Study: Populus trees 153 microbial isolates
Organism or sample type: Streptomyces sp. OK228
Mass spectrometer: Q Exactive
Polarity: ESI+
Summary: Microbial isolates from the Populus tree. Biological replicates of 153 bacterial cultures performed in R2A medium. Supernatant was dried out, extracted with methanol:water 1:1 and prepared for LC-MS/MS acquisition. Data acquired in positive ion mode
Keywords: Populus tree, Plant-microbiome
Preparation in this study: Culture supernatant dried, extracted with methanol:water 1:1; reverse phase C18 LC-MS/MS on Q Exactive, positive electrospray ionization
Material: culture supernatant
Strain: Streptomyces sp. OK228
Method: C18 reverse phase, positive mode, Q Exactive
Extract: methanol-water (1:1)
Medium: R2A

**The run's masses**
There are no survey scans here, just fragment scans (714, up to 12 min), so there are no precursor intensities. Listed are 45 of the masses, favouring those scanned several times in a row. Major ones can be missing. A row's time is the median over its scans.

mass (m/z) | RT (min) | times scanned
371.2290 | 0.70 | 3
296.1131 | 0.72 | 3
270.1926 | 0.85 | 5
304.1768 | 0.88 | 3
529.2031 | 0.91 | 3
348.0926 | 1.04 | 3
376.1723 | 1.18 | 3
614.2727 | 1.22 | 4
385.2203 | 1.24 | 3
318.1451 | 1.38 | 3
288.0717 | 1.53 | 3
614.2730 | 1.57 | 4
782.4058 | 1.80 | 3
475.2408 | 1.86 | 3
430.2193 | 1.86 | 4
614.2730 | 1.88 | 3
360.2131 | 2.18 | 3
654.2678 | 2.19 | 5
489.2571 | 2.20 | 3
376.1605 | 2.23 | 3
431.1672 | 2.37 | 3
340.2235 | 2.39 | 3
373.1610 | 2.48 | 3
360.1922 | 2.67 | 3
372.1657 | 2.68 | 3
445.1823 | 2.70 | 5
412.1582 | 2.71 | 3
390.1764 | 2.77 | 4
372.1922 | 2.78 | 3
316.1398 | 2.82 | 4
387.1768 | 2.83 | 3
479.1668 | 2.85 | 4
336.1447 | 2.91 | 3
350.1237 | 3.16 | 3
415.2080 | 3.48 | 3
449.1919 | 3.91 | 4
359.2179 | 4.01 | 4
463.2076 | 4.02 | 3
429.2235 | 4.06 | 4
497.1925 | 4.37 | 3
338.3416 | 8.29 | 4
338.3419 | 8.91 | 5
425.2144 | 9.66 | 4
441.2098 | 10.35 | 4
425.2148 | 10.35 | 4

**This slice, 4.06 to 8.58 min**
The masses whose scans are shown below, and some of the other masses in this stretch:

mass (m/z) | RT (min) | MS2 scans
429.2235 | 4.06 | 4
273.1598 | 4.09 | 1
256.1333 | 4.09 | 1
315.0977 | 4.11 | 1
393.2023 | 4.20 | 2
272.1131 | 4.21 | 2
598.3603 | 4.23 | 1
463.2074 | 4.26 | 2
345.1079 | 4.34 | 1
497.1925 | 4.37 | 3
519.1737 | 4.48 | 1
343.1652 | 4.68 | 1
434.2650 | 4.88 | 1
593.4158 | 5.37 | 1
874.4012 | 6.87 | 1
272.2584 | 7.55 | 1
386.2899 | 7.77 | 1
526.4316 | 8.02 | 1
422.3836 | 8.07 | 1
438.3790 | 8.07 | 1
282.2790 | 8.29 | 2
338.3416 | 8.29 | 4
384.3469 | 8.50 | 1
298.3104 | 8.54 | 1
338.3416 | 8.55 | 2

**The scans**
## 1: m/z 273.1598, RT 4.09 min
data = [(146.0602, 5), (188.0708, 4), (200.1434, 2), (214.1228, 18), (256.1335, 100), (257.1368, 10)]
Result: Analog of Tryptophan butyl ester (CCCCOC(=O)C(N)Cc1c[nH]c2ccccc12); mass difference +12.0000, +C. That gives C16H20N2O2 ([M+H]+). The formula is firmer than the structure.
Annotated peaks: 256.1335 = C16H18NO2+ (loss of NH3) | 214.1228 = C14H16NO+ (loss of C2H5NO) | 188.0708 = C11H10NO2+ (loss of C5H11N) | 146.0602 = C9H8NO+

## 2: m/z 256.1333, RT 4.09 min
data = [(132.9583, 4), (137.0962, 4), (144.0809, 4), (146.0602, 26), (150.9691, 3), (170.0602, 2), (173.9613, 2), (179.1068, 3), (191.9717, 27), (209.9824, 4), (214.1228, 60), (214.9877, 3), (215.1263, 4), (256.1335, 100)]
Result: Elutes with scan 1, and together they fit one molecule, C16H20N2O2, as [M+H]+ there and [M+H-NH3]+ here. The ion is then C16H18NO2+.
Annotated peaks: 256.1335 = C16H18NO2+ (precursor) | 214.1228 = C14H16NO+ (loss of C2H2O) | 179.1068 = C11H15O2+ (loss of C5H3N) | 146.0602 = C9H8NO+ | 144.0809 = C10H10N+ | 137.0962 = C9H13O+

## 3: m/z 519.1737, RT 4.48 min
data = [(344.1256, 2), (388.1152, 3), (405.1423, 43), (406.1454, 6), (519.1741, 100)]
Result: Likely formula C26H28N2O8 ([M+Na]+, ion C26H28N2NaO8+). (p = 0.97).
Annotated peaks: 519.1741 = C26H28N2NaO8+ (precursor) | 405.1423 = C21H22N2NaO5+ | 388.1152 = C21H19NNaO5+

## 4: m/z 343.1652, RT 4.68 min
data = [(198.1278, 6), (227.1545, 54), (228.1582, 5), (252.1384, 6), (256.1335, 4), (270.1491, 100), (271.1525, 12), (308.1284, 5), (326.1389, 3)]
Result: Likely formula C19H22N2O4 ([M+H]+, ion C19H23N2O4+). (p = 0.99). Likely class: Harmala alkaloids.
Annotated peaks: 308.1284 = C19H18NO3+ (loss of H2O + NH3) | 270.1491 = C17H20NO2+ (loss of C2H3NO2) | 256.1335 = C16H18NO2+ (loss of C3H5NO2) | 252.1384 = C17H18NO+ (loss of C2H5NO3) | 227.1545 = C15H19N2+ | 198.1278 = C14H16N+

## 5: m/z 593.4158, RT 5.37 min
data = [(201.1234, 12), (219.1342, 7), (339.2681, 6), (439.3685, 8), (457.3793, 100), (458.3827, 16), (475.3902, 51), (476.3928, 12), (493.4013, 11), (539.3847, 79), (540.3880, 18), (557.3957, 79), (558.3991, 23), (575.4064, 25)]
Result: Likely formula C33H56N2O7 ([M+H]+, ion C33H57N2O7+). (p = 0.86). Likely class: Steroids and steroid derivatives.
Annotated peaks: 575.4064 = C33H55N2O6+ (loss of H2O) | 557.3957 = C33H53N2O5+ (loss of 2 H2O) | 539.3847 = C33H51N2O4+ (loss of 3 H2O) | 493.4013 = C29H53N2O4+ | 475.3902 = C29H51N2O3+ | 457.3793 = C29H49N2O2+ | 439.3685 = C29H47N2O+ | 339.2681 = C24H35O+ | 219.1342 = C9H19N2O4+ | 201.1234 = C9H17N2O3+

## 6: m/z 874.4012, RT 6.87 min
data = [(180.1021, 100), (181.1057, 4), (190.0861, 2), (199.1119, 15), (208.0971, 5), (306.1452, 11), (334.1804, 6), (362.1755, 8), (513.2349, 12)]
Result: Likely formula C49H55N5O10 ([M+H]+, ion C49H56N5O10+). (p = 0.94).
Annotated peaks: 334.1804 = C22H24NO2+ | 306.1452 = C15H20N3O4+ | 208.0971 = C11H14NO3+ | 199.1119 = C14H15O+ | 180.1021 = C10H14NO2+

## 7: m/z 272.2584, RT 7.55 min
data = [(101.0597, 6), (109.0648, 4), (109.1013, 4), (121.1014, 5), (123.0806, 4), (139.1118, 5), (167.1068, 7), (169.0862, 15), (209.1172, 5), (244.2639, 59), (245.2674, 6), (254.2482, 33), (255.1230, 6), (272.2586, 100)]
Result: Ion formula C16H34NO2+; adduct and structure open. (p = 0.97).
Annotated peaks: 272.2586 = C16H34NO2+ (precursor) | 254.2482 = C16H32NO+ (loss of H2O) | 244.2639 = C15H34NO+ (loss of CO) | 139.1118 = C9H15O+ | 123.0806 = C8H11O+ | 121.1014 = C9H13+ | 109.1013 = C8H13+ | 109.0648 = C7H9O+ | 101.0597 = C5H9O2+

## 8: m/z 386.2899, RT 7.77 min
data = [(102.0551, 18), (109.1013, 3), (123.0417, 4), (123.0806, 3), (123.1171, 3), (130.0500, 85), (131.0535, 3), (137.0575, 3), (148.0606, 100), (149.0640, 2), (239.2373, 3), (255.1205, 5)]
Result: [M+H]+ of C21H39NO5; probably N-Palmitoyl glutamic acid, CCCCCCCCCCCCCCCC(=O)NC(CCC(=O)O)C(=O)O or a near isomer. (p = 0.88).
Annotated peaks: 148.0606 = C5H10NO4+ | 130.0500 = C5H8NO3+ | 102.0551 = C4H8NO2+

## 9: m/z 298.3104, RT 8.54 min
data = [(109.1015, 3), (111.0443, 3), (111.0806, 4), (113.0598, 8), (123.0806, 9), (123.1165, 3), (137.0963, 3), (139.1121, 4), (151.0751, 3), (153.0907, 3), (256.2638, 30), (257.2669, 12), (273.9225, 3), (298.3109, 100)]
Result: Ion formula C19H40NO+; adduct and structure open. (p = 0.95).
Candidates for C19H39NO [M+H]+, with the chance of each: Hexadecanoic acid propylamide, CCCCCCCCCCCCCCCC(=O)NCCC (14%) | Palmitoylisopropylamide, CCCCCCCCCCCCCCCC(=O)NC(C)C (5%) | not listed (81%)
Annotated peaks: 298.3109 = C19H40NO+ (precursor) | 256.2638 = C16H34NO+ (loss of C3H6) | 139.1121 = C9H15O+ | 123.1165 = C9H15+ | 111.0806 = C7H11O+ | 109.1015 = C8H13+

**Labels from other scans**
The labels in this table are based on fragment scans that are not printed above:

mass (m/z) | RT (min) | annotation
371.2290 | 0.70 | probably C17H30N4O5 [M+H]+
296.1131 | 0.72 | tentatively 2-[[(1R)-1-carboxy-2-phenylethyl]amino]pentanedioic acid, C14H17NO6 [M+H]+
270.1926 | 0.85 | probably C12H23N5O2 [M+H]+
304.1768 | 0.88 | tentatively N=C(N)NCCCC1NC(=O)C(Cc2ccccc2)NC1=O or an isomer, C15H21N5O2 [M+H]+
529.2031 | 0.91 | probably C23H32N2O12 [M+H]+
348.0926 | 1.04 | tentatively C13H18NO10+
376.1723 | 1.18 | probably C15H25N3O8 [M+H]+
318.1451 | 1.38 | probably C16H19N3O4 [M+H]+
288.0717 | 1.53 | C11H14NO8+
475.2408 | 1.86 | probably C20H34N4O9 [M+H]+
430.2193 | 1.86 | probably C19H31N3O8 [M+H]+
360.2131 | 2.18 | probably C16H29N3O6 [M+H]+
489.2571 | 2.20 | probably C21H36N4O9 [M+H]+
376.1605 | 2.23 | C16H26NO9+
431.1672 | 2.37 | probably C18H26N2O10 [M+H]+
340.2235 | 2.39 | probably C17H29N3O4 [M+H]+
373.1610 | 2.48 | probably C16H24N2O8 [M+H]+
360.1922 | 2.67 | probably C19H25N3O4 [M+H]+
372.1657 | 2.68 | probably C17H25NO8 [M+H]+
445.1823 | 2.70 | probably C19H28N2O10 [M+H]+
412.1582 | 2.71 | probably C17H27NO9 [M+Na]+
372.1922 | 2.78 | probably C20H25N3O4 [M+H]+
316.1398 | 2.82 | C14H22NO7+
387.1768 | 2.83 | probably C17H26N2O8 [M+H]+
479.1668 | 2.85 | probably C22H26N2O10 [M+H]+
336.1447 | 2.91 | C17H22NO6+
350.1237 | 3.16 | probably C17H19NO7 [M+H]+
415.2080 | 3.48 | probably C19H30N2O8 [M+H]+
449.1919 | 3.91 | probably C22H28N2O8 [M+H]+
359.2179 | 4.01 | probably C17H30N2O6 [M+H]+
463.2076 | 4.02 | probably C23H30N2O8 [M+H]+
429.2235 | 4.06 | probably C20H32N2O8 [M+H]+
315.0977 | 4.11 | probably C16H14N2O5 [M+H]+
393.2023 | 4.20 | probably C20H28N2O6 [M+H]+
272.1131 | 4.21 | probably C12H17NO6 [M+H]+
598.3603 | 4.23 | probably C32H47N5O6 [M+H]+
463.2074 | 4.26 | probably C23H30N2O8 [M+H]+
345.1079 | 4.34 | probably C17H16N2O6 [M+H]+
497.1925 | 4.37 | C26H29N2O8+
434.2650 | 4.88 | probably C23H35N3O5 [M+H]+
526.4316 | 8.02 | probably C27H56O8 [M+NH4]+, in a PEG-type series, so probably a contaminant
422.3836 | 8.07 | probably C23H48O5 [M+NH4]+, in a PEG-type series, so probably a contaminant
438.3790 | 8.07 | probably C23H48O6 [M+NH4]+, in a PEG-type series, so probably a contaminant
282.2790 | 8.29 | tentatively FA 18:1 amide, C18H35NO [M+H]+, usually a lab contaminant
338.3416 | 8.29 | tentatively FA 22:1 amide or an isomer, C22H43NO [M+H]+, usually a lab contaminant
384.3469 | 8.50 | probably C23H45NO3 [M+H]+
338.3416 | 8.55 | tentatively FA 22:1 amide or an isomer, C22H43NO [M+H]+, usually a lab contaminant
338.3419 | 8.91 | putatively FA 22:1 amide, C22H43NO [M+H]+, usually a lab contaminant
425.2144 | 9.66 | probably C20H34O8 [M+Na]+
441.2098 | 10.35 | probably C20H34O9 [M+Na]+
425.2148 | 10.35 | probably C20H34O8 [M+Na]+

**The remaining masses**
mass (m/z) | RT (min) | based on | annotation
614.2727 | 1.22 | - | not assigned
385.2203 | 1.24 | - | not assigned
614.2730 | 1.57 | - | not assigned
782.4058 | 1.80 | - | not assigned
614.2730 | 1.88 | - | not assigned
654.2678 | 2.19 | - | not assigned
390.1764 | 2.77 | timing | probably [M+H]+ of the molecule that gives 412.1582 (C17H27NO9)
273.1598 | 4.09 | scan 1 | probably C16H20N2O2 [M+H]+
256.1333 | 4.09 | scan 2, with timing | probably [M+H-NH3]+ of the molecule that gives 273.1598 (C16H20N2O2)
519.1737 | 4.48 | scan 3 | probably C26H28N2O8 [M+Na]+
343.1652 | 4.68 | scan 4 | probably C19H22N2O4 [M+H]+
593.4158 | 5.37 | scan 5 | probably C33H56N2O7 [M+H]+
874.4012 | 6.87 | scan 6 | probably C49H55N5O10 [M+H]+
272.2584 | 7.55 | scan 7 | C16H34NO2+
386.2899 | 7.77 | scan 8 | likely N-Palmitoyl glutamic acid or an isomer, C21H39NO5 [M+H]+
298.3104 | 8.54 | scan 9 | C19H40NO+

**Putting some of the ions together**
- At 2.71 min, 2 masses probably come from one molecule, C17H27NO9: 412.1582 [M+Na]+ and 390.1764 [M+H]+.
- At 4.09 min, 2 masses probably come from one molecule, C16H20N2O2: 273.1598 [M+H]+ and 256.1333 [M+H-NH3]+.